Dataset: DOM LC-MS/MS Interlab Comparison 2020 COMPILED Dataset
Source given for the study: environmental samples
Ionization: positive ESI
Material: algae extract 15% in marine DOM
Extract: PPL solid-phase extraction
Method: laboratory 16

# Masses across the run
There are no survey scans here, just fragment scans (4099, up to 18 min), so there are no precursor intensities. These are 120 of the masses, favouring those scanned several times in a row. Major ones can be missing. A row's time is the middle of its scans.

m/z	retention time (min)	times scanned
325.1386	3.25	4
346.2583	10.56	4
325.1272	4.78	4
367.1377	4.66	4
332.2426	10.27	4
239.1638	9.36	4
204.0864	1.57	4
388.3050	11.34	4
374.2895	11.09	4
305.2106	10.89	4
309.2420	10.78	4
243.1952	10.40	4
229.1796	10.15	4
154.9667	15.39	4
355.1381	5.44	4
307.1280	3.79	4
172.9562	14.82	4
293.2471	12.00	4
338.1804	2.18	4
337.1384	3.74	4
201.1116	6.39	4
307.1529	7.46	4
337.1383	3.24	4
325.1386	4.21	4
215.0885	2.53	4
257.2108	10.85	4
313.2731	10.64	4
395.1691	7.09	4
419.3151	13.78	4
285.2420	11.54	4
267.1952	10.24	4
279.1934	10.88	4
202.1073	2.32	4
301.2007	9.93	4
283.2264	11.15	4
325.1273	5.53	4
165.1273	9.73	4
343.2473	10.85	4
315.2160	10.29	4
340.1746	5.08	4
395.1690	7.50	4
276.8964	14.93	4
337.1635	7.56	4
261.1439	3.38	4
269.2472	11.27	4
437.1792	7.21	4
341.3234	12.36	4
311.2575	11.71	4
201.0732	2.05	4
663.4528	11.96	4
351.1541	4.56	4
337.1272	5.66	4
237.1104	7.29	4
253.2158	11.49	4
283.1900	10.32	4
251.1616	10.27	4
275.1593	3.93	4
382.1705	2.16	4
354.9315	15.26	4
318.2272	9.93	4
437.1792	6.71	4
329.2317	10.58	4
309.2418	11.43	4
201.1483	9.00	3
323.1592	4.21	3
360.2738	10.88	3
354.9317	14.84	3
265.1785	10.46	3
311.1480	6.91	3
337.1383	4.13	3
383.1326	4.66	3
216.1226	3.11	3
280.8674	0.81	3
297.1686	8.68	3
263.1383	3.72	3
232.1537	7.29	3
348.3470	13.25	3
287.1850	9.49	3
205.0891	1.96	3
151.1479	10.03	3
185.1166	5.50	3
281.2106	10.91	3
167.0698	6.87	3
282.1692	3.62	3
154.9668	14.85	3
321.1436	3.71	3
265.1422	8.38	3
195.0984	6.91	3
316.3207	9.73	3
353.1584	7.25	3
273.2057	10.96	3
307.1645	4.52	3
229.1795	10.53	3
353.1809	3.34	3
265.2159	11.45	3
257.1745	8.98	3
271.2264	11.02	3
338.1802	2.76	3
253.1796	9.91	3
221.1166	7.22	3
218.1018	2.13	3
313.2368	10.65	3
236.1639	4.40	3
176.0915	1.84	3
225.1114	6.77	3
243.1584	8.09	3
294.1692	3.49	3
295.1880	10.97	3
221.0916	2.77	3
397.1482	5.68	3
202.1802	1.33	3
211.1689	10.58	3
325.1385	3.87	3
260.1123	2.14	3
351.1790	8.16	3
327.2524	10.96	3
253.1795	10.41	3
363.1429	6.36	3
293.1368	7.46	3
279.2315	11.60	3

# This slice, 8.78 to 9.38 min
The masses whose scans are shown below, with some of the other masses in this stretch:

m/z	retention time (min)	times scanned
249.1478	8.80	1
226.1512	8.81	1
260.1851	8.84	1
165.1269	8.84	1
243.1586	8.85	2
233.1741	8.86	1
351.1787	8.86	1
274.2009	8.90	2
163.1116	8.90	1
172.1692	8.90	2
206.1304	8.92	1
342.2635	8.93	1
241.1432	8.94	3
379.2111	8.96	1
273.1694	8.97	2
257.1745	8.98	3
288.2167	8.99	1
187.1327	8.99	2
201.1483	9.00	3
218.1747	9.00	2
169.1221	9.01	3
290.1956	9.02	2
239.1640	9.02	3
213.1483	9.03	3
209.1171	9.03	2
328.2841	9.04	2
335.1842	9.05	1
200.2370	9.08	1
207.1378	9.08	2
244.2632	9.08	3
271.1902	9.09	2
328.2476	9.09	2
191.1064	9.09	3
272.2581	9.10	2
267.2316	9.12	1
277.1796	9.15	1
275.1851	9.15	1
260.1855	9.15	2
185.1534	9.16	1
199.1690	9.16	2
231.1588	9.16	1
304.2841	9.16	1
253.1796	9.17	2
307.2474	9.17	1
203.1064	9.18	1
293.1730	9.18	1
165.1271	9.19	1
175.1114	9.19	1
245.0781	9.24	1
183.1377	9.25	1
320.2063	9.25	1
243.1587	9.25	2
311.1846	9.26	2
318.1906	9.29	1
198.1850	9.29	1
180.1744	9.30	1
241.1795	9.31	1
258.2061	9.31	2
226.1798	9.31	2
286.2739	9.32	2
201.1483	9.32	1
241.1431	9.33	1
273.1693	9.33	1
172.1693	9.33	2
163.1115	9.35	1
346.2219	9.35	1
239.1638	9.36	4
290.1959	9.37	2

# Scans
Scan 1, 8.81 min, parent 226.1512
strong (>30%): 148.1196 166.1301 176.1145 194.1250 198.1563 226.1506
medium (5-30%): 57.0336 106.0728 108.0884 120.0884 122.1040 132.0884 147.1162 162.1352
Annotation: Composition C13H21O3+; not identified further. What was isolated is the M+1 isotope of that ion.

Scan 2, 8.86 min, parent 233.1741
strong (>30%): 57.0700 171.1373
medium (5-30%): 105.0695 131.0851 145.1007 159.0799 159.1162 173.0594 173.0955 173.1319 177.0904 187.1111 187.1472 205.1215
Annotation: C12H25O4+; most likely C12H24O4 as [M+H]+. No structure assigned.
Annotated peaks:
  m/z 57.0700 C4H9+
  m/z 105.0695 C8H9+
  m/z 131.0851 C10H11+
  m/z 145.1007 C11H13+
  m/z 171.1373 C10H19O2+

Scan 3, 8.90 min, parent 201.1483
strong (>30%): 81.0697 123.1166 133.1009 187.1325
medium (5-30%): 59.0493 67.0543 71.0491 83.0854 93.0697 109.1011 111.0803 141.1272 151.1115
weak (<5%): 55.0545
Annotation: Composition C11H21O3+; not identified further. Class: Fatty Acyls.
Annotated peaks:
  m/z 55.0545 C4H7+
  m/z 59.0493 C3H7O+
  m/z 67.0543 C5H7+
  m/z 71.0491 C4H7O+
  m/z 81.0697 C6H9+
  m/z 83.0854 C6H11+
  m/z 93.0697 C7H9+
  m/z 109.1011 C8H13+
  m/z 111.0803 C7H11O+
  m/z 123.1166 C9H15+
  m/z 133.1009 C10H13+
  m/z 141.1272 C9H17O+
  m/z 151.1115 C10H15O+
  m/z 187.1325 C10H19O3+

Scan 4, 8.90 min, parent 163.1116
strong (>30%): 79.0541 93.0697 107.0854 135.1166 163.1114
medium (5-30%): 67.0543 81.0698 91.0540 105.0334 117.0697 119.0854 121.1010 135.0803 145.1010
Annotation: Composition C11H15O+; not identified further.
Annotated peaks:
  m/z 67.0543 C5H7+
  m/z 79.0541 C6H7+
  m/z 81.0698 C6H9+
  m/z 91.0540 C7H7+
  m/z 93.0697 C7H9+
  m/z 105.0334 C7H5O+
  m/z 107.0854 C8H11+
  m/z 117.0697 C9H9+
  m/z 119.0854 C9H11+
  m/z 121.1010 C9H13+
  m/z 135.0803 C9H11O+
  m/z 135.1166 C10H15+
  m/z 145.1010 C11H13+
  m/z 163.1114 precursor

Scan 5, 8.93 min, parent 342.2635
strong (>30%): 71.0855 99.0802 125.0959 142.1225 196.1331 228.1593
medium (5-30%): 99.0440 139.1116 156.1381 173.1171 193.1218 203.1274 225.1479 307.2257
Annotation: Ion formula probably C19H36NO4+.
Annotated peaks:
  m/z 71.0855 C5H11+
  m/z 99.0440 C5H7O2+
  m/z 99.0802 C6H11O+
  m/z 125.0959 C8H13O+
  m/z 139.1116 C9H15O+
  m/z 142.1225 C8H16NO+
  m/z 156.1381 C9H18NO+
  m/z 173.1171 C9H17O3+
  m/z 196.1331 C11H18NO2+
  m/z 203.1274 C10H19O4+
  m/z 225.1479 C13H21O3+
  m/z 228.1593 C12H22NO3+
  m/z 307.2257 C19H31O3+

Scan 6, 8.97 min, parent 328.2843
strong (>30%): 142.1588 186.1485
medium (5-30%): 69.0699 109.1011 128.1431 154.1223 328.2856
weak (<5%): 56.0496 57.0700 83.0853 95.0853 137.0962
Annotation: Ion formula probably C19H38NO3+.
Annotated peaks:
  m/z 69.0699 C5H9+
  m/z 109.1011 C8H13+
  m/z 128.1431 C8H18N+
  m/z 142.1588 C9H20N+
  m/z 154.1223 C9H16NO+
  m/z 186.1485 C10H20NO2+
  m/z 328.2856 precursor

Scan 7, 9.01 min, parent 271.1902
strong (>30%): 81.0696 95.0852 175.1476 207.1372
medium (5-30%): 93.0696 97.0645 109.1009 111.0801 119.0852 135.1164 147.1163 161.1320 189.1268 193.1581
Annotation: C15H27O4+; most likely C15H26O4 as [M+H]+. No structure assigned.
Annotated peaks:
  m/z 81.0696 C6H9+
  m/z 93.0696 C7H9+
  m/z 95.0852 C7H11+
  m/z 97.0645 C6H9O+
  m/z 109.1009 C8H13+
  m/z 111.0801 C7H11O+
  m/z 119.0852 C9H11+
  m/z 135.1164 C10H15+
  m/z 147.1163 C11H15+
  m/z 161.1320 C12H17+
  m/z 175.1476 C13H19+
  m/z 189.1268 C13H17O+
  m/z 193.1581 C13H21O+
  m/z 207.1372 C13H19O2+

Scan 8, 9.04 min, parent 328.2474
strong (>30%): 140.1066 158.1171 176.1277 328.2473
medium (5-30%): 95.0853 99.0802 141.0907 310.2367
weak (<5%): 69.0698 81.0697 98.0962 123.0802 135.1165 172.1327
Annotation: [M+H]+ of C18H33NO4; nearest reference CC(C)CC1NC(=O)CCCCCCCC(C)OC(=O)CC1O, or a close isomer.
Annotated peaks:
  m/z 123.0802 C8H11O+
  m/z 135.1165 C10H15+
  m/z 140.1066 C8H14NO+
  m/z 158.1171 C8H16NO2+
  m/z 176.1277 C8H18NO3+
  m/z 310.2367 C18H32NO3+
  m/z 328.2473 precursor

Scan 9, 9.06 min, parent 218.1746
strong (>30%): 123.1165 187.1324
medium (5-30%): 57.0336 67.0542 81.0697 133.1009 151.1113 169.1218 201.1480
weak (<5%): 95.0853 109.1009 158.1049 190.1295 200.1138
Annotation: Composition C11H24NO3+; not identified further. Class: Fatty Acyls.
Annotated peaks:
  m/z 57.0336 C3H5O+
  m/z 67.0542 C5H7+
  m/z 81.0697 C6H9+
  m/z 123.1165 C9H15+
  m/z 133.1009 C10H13+
  m/z 151.1113 C10H15O+
  m/z 169.1218 C10H17O2+
  m/z 187.1324 C10H19O3+
  m/z 201.1480 C11H21O3+

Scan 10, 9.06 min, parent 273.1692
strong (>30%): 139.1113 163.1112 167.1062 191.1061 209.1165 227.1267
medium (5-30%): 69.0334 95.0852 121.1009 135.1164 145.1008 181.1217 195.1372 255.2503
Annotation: C14H25O5+; most likely C14H24O5 as [M+H]+. No structure assigned.
Annotated peaks:
  m/z 69.0334 C4H5O+
  m/z 95.0852 C7H11+
  m/z 121.1009 C9H13+
  m/z 135.1164 C10H15+
  m/z 139.1113 C9H15O+
  m/z 145.1008 C11H13+
  m/z 163.1112 C11H15O+
  m/z 167.1062 C10H15O2+
  m/z 181.1217 C11H17O2+
  m/z 191.1061 C12H15O2+
  m/z 195.1372 C12H19O2+
  m/z 209.1165 C12H17O3+
  m/z 227.1267 C12H19O4+

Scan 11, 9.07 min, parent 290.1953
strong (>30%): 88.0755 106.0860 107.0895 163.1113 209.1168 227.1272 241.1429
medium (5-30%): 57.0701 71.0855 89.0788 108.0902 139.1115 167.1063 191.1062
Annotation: Appears at about the same time as scan 10, and together they fit one molecule, C14H24O5, as [M+H]+ there and [M+NH4]+ here. So this ion is probably C14H28NO5+.
Annotated peaks:
  m/z 57.0701 C4H9+
  m/z 71.0855 C5H11+
  m/z 139.1115 C9H15O+
  m/z 163.1113 C11H15O+
  m/z 191.1062 C12H15O2+
  m/z 209.1168 C12H17O3+
  m/z 227.1272 C12H19O4+
  m/z 241.1429 C13H21O4+

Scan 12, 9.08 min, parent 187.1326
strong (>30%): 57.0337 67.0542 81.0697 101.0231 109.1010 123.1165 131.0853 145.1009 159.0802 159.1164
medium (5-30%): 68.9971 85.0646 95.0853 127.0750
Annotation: Composition C10H19O3+; not identified further. May be an in-source fragment.
Annotated peaks:
  m/z 57.0337 C3H5O+
  m/z 67.0542 C5H7+
  m/z 68.9971 C3HO2+
  m/z 81.0697 C6H9+
  m/z 85.0646 C5H9O+
  m/z 95.0853 C7H11+
  m/z 101.0231 C4H5O3+
  m/z 109.1010 C8H13+
  m/z 123.1165 C9H15+
  m/z 127.0750 C7H11O2+

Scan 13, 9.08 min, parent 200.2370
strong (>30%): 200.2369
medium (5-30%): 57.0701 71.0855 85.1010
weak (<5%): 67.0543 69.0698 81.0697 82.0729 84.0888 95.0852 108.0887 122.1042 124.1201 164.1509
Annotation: Composition C13H30N+; not identified further. Class: Organonitrogen compounds.
Annotated peaks:
  m/z 57.0701 C4H9+
  m/z 69.0698 C5H9+
  m/z 71.0855 C5H11+
  m/z 85.1010 C6H13+
  m/z 200.2369 precursor

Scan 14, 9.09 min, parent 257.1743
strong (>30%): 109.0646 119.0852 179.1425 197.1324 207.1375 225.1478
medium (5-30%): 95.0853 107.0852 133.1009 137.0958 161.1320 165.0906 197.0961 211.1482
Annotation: Composition C14H25O4+; not identified further.
Annotated peaks:
  m/z 95.0853 C7H11+
  m/z 107.0852 C8H11+
  m/z 109.0646 C7H9O+
  m/z 119.0852 C9H11+
  m/z 133.1009 C10H13+
  m/z 137.0958 C9H13O+
  m/z 161.1320 C12H17+
  m/z 179.1425 C12H19O+
  m/z 207.1375 C13H19O2+
  m/z 225.1478 C13H21O3+

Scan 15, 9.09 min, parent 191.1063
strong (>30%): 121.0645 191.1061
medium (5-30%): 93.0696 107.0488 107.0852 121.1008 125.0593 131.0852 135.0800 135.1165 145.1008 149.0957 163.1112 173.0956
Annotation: Composition C12H15O2+; not identified further.
Annotated peaks:
  m/z 93.0696 C7H9+
  m/z 107.0488 C7H7O+
  m/z 107.0852 C8H11+
  m/z 121.0645 C8H9O+
  m/z 121.1008 C9H13+
  m/z 125.0593 C7H9O2+
  m/z 131.0852 C10H11+
  m/z 135.0800 C9H11O+
  m/z 135.1165 C10H15+
  m/z 145.1008 C11H13+
  m/z 149.0957 C10H13O+
  m/z 163.1112 C11H15O+
  m/z 173.0956 C12H13O+
  m/z 191.1061 precursor

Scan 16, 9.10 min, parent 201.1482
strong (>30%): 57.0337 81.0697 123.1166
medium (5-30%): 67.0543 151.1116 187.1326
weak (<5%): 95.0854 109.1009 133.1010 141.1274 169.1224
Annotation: C11H21O3+; most likely C11H20O3 as [M+H]+. No structure assigned.
Annotated peaks:
  m/z 57.0337 C3H5O+
  m/z 67.0543 C5H7+
  m/z 81.0697 C6H9+
  m/z 123.1166 C9H15+
  m/z 133.1010 C10H13+
  m/z 151.1116 C10H15O+
  m/z 169.1224 C10H17O2+
  m/z 187.1326 C10H19O3+

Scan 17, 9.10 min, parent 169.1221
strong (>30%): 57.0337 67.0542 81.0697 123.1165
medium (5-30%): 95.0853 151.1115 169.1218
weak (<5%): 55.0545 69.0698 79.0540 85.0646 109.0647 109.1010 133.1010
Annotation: Composition C10H17O2+; not identified further. May be an in-source fragment.
Annotated peaks:
  m/z 57.0337 C3H5O+
  m/z 67.0542 C5H7+
  m/z 81.0697 C6H9+
  m/z 95.0853 C7H11+
  m/z 109.0647 C7H9O+
  m/z 109.1010 C8H13+
  m/z 123.1165 C9H15+
  m/z 133.1010 C10H13+
  m/z 151.1115 C10H15O+
  m/z 169.1218 precursor

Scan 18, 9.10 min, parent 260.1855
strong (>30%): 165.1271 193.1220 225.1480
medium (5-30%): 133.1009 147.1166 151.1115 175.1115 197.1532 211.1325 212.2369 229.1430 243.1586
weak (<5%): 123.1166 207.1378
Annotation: Composition C13H26NO4+; not identified further.
Annotated peaks:
  m/z 123.1166 C9H15+
  m/z 133.1009 C10H13+
  m/z 147.1166 C11H15+
  m/z 151.1115 C10H15O+
  m/z 165.1271 C11H17O+
  m/z 175.1115 C12H15O+
  m/z 193.1220 C12H17O2+
  m/z 197.1532 C12H21O2+
  m/z 207.1378 C13H19O2+
  m/z 211.1325 C12H19O3+
  m/z 225.1480 C13H21O3+
  m/z 229.1430 C12H21O4+
  m/z 243.1586 C13H23O4+

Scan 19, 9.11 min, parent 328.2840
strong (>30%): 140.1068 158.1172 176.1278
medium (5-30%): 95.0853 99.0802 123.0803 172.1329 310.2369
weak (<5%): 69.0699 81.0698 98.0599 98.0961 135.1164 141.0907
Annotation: C19H38NO3+; most likely C19H37NO3 as [M+H]+. No structure assigned.
Annotated peaks:
  m/z 69.0699 C5H9+
  m/z 81.0698 C6H9+
  m/z 95.0853 C7H11+
  m/z 99.0802 C6H11O+
  m/z 123.0803 C8H11O+
  m/z 140.1068 C8H14NO+
  m/z 141.0907 C8H13O2+
  m/z 158.1172 C8H16NO2+
  m/z 172.1329 C9H18NO2+
  m/z 176.1278 C8H18NO3+

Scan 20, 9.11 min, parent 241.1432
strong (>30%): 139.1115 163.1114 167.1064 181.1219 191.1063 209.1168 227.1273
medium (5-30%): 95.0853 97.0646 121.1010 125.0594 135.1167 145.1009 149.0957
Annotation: Composition C13H21O4+; not identified further.
Annotated peaks:
  m/z 95.0853 C7H11+
  m/z 97.0646 C6H9O+
  m/z 121.1010 C9H13+
  m/z 125.0594 C7H9O2+
  m/z 135.1167 C10H15+
  m/z 139.1115 C9H15O+
  m/z 145.1009 C11H13+
  m/z 149.0957 C10H13O+
  m/z 163.1114 C11H15O+
  m/z 167.1064 C10H15O2+
  m/z 181.1219 C11H17O2+
  m/z 191.1063 C12H15O2+
  m/z 209.1168 C12H17O3+
  m/z 227.1273 C12H19O4+

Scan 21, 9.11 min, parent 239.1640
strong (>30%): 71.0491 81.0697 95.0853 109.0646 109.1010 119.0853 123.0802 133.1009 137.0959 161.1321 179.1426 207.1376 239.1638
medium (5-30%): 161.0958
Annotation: Composition C14H23O3+; not identified further.
Annotated peaks:
  m/z 71.0491 C4H7O+
  m/z 81.0697 C6H9+
  m/z 95.0853 C7H11+
  m/z 109.0646 C7H9O+
  m/z 109.1010 C8H13+
  m/z 119.0853 C9H11+
  m/z 123.0802 C8H11O+
  m/z 133.1009 C10H13+
  m/z 137.0959 C9H13O+
  m/z 161.0958 C11H13O+
  m/z 161.1321 C12H17+
  m/z 179.1426 C12H19O+
  m/z 207.1376 C13H19O2+
  m/z 239.1638 precursor

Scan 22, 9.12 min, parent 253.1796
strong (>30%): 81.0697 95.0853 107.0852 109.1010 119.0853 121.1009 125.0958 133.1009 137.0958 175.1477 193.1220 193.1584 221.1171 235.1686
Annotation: Composition C15H25O3+; not identified further.
Annotated peaks:
  m/z 81.0697 C6H9+
  m/z 95.0853 C7H11+
  m/z 107.0852 C8H11+
  m/z 109.1010 C8H13+
  m/z 119.0853 C9H11+
  m/z 121.1009 C9H13+
  m/z 125.0958 C8H13O+
  m/z 133.1009 C10H13+
  m/z 137.0958 C9H13O+
  m/z 175.1477 C13H19+
  m/z 193.1220 C12H17O2+
  m/z 193.1584 C13H21O+
  m/z 235.1686 C15H23O2+

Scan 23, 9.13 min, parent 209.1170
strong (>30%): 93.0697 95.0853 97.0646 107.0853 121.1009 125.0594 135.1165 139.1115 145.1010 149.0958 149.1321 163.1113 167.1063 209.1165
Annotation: Composition C12H17O3+; not identified further.
Annotated peaks:
  m/z 93.0697 C7H9+
  m/z 95.0853 C7H11+
  m/z 97.0646 C6H9O+
  m/z 107.0853 C8H11+
  m/z 121.1009 C9H13+
  m/z 125.0594 C7H9O2+
  m/z 135.1165 C10H15+
  m/z 139.1115 C9H15O+
  m/z 145.1010 C11H13+
  m/z 149.0958 C10H13O+
  m/z 163.1113 C11H15O+
  m/z 167.1063 C10H15O2+
  m/z 209.1165 precursor

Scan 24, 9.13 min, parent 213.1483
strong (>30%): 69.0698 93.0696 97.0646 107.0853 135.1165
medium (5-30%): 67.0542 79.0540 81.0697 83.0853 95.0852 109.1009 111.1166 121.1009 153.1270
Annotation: Composition C12H21O3+; not identified further.
Annotated peaks:
  m/z 67.0542 C5H7+
  m/z 69.0698 C5H9+
  m/z 79.0540 C6H7+
  m/z 81.0697 C6H9+
  m/z 83.0853 C6H11+
  m/z 93.0696 C7H9+
  m/z 95.0852 C7H11+
  m/z 97.0646 C6H9O+
  m/z 107.0853 C8H11+
  m/z 109.1009 C8H13+
  m/z 111.1166 C8H15+
  m/z 121.1009 C9H13+
  m/z 135.1165 C10H15+
  m/z 153.1270 C10H17O+

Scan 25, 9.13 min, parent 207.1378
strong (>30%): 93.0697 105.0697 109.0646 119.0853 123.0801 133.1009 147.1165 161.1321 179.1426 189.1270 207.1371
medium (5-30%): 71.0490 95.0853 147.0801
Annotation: Composition C13H19O2+; not identified further.
Annotated peaks:
  m/z 71.0490 C4H7O+
  m/z 93.0697 C7H9+
  m/z 95.0853 C7H11+
  m/z 105.0697 C8H9+
  m/z 109.0646 C7H9O+
  m/z 119.0853 C9H11+
  m/z 123.0801 C8H11O+
  m/z 133.1009 C10H13+
  m/z 147.0801 C10H11O+
  m/z 147.1165 C11H15+
  m/z 161.1321 C12H17+
  m/z 179.1426 C12H19O+
  m/z 189.1270 C13H17O+
  m/z 207.1371 precursor

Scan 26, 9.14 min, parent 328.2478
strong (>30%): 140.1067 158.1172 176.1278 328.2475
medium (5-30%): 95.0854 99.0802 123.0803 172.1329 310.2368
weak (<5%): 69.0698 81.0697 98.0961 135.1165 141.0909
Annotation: C18H33NO4, [M+H]+: CC(C)CC1NC(=O)CCCCCCCC(C)OC(=O)CC1O or an isomer (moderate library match).
Annotated peaks:
  m/z 123.0803 C8H11O+
  m/z 135.1165 C10H15+
  m/z 140.1067 C8H14NO+
  m/z 158.1172 C8H16NO2+
  m/z 176.1278 C8H18NO3+
  m/z 310.2368 C18H32NO3+
  m/z 328.2475 precursor

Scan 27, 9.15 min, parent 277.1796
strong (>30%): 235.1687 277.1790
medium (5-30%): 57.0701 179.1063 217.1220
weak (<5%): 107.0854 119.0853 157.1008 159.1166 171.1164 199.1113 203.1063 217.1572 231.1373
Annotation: Composition C17H25O3+; not identified further.
Annotated peaks:
  m/z 57.0701 C4H9+
  m/z 179.1063 C11H15O2+
  m/z 203.1063 C13H15O2+
  m/z 217.1220 C14H17O2+
  m/z 235.1687 C15H23O2+
  m/z 277.1790 precursor

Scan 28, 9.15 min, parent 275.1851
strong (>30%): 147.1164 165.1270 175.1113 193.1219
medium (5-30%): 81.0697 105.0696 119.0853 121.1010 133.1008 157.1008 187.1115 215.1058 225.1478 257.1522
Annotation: C14H27O5+; most likely C14H26O5 as [M+H]+. No structure assigned. Class: Fatty Acyls.
Annotated peaks:
  m/z 81.0697 C6H9+
  m/z 105.0696 C8H9+
  m/z 119.0853 C9H11+
  m/z 121.1010 C9H13+
  m/z 133.1008 C10H13+
  m/z 147.1164 C11H15+
  m/z 157.1008 C12H13+
  m/z 165.1270 C11H17O+
  m/z 175.1113 C12H15O+
  m/z 187.1115 C13H15O+
  m/z 193.1219 C12H17O2+
  m/z 225.1478 C13H21O3+

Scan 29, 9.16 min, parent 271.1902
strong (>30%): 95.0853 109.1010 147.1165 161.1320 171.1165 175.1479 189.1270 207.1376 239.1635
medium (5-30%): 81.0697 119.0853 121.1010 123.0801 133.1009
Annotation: C15H27O4+; most likely C15H26O4 as [M+H]+. No structure assigned.
Annotated peaks:
  m/z 81.0697 C6H9+
  m/z 95.0853 C7H11+
  m/z 109.1010 C8H13+
  m/z 119.0853 C9H11+
  m/z 121.1010 C9H13+
  m/z 123.0801 C8H11O+
  m/z 133.1009 C10H13+
  m/z 147.1165 C11H15+
  m/z 161.1320 C12H17+
  m/z 171.1165 C13H15+
  m/z 175.1479 C13H19+
  m/z 189.1270 C13H17O+
  m/z 207.1376 C13H19O2+
  m/z 239.1635 C14H23O3+

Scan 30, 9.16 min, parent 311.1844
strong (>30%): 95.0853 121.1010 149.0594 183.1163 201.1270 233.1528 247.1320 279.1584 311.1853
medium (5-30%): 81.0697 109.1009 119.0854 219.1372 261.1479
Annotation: C17H27O5+; most likely C17H26O5 as [M+H]+. No structure assigned.
Annotated peaks:
  m/z 81.0697 C6H9+
  m/z 95.0853 C7H11+
  m/z 109.1009 C8H13+
  m/z 119.0854 C9H11+
  m/z 121.1010 C9H13+
  m/z 149.0594 C9H9O2+
  m/z 183.1163 C14H15+
  m/z 201.1270 C14H17O+
  m/z 219.1372 C14H19O2+
  m/z 233.1528 C15H21O2+
  m/z 247.1320 C15H19O3+
  m/z 261.1479 C16H21O3+
  m/z 279.1584 C16H23O4+
  m/z 311.1853 precursor

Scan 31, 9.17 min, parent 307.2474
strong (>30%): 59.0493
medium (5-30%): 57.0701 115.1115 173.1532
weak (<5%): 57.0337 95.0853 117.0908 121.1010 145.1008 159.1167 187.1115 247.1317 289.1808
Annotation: C16H35O5+; most likely C16H34O5 as [M+H]+. No structure assigned. Class: Organooxygen compounds.
Annotated peaks:
  m/z 57.0701 C4H9+
  m/z 59.0493 C3H7O+
  m/z 115.1115 C7H15O+
  m/z 117.0908 C6H13O2+
  m/z 173.1532 C10H21O2+

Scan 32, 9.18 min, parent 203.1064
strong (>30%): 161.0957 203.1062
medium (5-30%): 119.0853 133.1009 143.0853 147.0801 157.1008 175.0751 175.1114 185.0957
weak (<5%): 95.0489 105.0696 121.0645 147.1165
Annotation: Composition C13H15O2+; not identified further.
Annotated peaks:
  m/z 95.0489 C6H7O+
  m/z 105.0696 C8H9+
  m/z 119.0853 C9H11+
  m/z 121.0645 C8H9O+
  m/z 133.1009 C10H13+
  m/z 143.0853 C11H11+
  m/z 147.0801 C10H11O+
  m/z 147.1165 C11H15+
  m/z 157.1008 C12H13+
  m/z 161.0957 C11H13O+
  m/z 175.0751 C11H11O2+
  m/z 175.1114 C12H15O+
  m/z 185.0957 C13H13O+
  m/z 203.1062 precursor

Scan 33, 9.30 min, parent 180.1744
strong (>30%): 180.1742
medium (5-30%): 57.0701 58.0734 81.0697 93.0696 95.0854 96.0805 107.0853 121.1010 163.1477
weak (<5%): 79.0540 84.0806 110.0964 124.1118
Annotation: Composition C12H22N+; not identified further.
Annotated peaks:
  m/z 57.0701 C4H9+
  m/z 79.0540 C6H7+
  m/z 81.0697 C6H9+
  m/z 84.0806 C5H10N+
  m/z 93.0696 C7H9+
  m/z 95.0854 C7H11+
  m/z 96.0805 C6H10N+
  m/z 107.0853 C8H11+
  m/z 110.0964 C7H12N+
  m/z 121.1010 C9H13+
  m/z 124.1118 C8H14N+
  m/z 163.1477 C12H19+
  m/z 180.1742 precursor

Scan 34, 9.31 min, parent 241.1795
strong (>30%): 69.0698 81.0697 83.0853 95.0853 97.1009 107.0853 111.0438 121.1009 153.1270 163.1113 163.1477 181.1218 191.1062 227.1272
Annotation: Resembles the [M+H-H2O]+ spectrum of 12-Hydroxy lauric acid (O=C(O)CCCCCCCCCCCO, m/z 199.1693); the precursor differs by +C2H2O. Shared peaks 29, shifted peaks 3. That gives C14H25O3+. The formula is firmer than the structure.
Annotated peaks:
  m/z 69.0698 C5H9+
  m/z 81.0697 C6H9+
  m/z 83.0853 C6H11+
  m/z 95.0853 C7H11+
  m/z 97.1009 C7H13+
  m/z 107.0853 C8H11+
  m/z 111.0438 C6H7O2+
  m/z 121.1009 C9H13+
  m/z 153.1270 C10H17O+
  m/z 163.1113 C11H15O+
  m/z 163.1477 C12H19+
  m/z 181.1218 C11H17O2+

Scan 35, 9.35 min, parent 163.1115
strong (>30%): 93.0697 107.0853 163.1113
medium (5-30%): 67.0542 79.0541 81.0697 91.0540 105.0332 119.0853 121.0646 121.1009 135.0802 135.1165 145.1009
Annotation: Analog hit: Dihydrojasmonic Acid | CCCCCC1C(=O)CCC1CC(=O)O | [M+H-2H2O]+ | delta -14.0157 | -CH2. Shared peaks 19, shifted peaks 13. Ion formula C11H15O+. The scaffold is a hypothesis.
Annotated peaks:
  m/z 67.0542 C5H7+
  m/z 79.0541 C6H7+
  m/z 81.0697 C6H9+
  m/z 91.0540 C7H7+
  m/z 93.0697 C7H9+
  m/z 107.0853 C8H11+
  m/z 119.0853 C9H11+
  m/z 121.0646 C8H9O+
  m/z 121.1009 C9H13+
  m/z 135.0802 C9H11O+
  m/z 135.1165 C10H15+
  m/z 145.1009 C11H13+
  m/z 163.1113 precursor

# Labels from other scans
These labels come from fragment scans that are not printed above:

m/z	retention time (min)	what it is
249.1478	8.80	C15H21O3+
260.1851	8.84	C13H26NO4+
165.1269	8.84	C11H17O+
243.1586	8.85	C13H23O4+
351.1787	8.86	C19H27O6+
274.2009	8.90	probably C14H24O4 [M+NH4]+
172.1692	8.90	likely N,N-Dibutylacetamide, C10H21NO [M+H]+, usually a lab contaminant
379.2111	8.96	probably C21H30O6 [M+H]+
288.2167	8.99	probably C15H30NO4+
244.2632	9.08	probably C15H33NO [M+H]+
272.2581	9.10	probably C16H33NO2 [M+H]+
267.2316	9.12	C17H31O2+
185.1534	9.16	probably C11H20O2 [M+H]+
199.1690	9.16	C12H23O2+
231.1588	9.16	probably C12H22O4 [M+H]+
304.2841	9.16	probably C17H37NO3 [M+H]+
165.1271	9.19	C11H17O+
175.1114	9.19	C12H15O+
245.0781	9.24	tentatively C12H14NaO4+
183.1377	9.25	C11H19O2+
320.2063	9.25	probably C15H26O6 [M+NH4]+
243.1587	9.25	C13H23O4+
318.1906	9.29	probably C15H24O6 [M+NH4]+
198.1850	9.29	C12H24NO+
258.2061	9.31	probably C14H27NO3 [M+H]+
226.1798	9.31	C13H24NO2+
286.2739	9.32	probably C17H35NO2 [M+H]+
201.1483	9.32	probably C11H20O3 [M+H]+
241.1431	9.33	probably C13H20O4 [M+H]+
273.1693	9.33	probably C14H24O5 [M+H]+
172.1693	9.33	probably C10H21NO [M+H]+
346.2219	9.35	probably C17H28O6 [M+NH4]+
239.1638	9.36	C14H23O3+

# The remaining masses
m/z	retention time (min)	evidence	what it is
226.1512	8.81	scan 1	perhaps an isotope peak of C13H21O3+
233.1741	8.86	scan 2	probably C12H24O4 [M+H]+
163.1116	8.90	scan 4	C11H15O+
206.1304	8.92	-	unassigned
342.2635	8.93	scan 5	tentatively C19H36NO4+
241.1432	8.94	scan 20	C13H21O4+
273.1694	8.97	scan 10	probably C14H24O5 [M+H]+
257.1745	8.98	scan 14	C14H25O4+
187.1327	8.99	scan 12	C10H19O3+
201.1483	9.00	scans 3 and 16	probably C11H20O3 [M+H]+
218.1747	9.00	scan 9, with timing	probably [M+NH4]+ of the molecule that gives 201.1483 (C11H20O3)
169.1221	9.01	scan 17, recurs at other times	C10H17O2+ (perhaps background, or a peak's tail)
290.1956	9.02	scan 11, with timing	probably [M+NH4]+ of the molecule that gives 273.1694 (C14H24O5)
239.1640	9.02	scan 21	C14H23O3+
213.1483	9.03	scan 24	C12H21O3+
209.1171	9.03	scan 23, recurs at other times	C12H17O3+ (perhaps background, or a peak's tail)
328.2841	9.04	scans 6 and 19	probably C19H37NO3 [M+H]+
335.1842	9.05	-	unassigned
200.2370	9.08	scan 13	C13H30N+
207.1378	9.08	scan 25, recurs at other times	C13H19O2+ (perhaps background, or a peak's tail)
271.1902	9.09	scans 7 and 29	probably C15H26O4 [M+H]+
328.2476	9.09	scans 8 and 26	tentatively CC(C)CC1NC(=O)CCCCCCCC(C)OC(=O)CC1O or an isomer, C18H33NO4 [M+H]+
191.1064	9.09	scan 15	C12H15O2+
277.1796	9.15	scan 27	C17H25O3+
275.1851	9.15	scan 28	probably C14H26O5 [M+H]+
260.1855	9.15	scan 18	C13H26NO4+
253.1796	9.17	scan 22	C15H25O3+
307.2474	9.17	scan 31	probably C16H34O5 [M+H]+
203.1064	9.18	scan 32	C13H15O2+
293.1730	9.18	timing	probably [M+H-H2O]+ of the molecule that gives 311.1846 (C17H26O5)
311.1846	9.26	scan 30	probably C17H26O5 [M+H]+
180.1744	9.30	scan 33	C12H22N+
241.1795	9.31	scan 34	C14H25O3+
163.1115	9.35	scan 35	C11H15O+
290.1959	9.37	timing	probably [M+NH4]+ of the molecule that gives 273.1693 (C14H24O5)

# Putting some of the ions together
- At 8.97 min, 2 masses probably come from one molecule, C14H24O5: 273.1694 [M+H]+ and 290.1956 [M+NH4]+.
- At 9.00 min, 2 masses probably come from one molecule, C11H20O3: 201.1483 [M+H]+ and 218.1747 [M+NH4]+.
- At 9.26 min, 2 masses probably come from one molecule, C17H26O5: 311.1846 [M+H]+ and 293.1730 [M+H-H2O]+.
- At 9.33 min, 2 masses probably come from one molecule, C14H24O5: 273.1693 [M+H]+ and 290.1959 [M+NH4]+.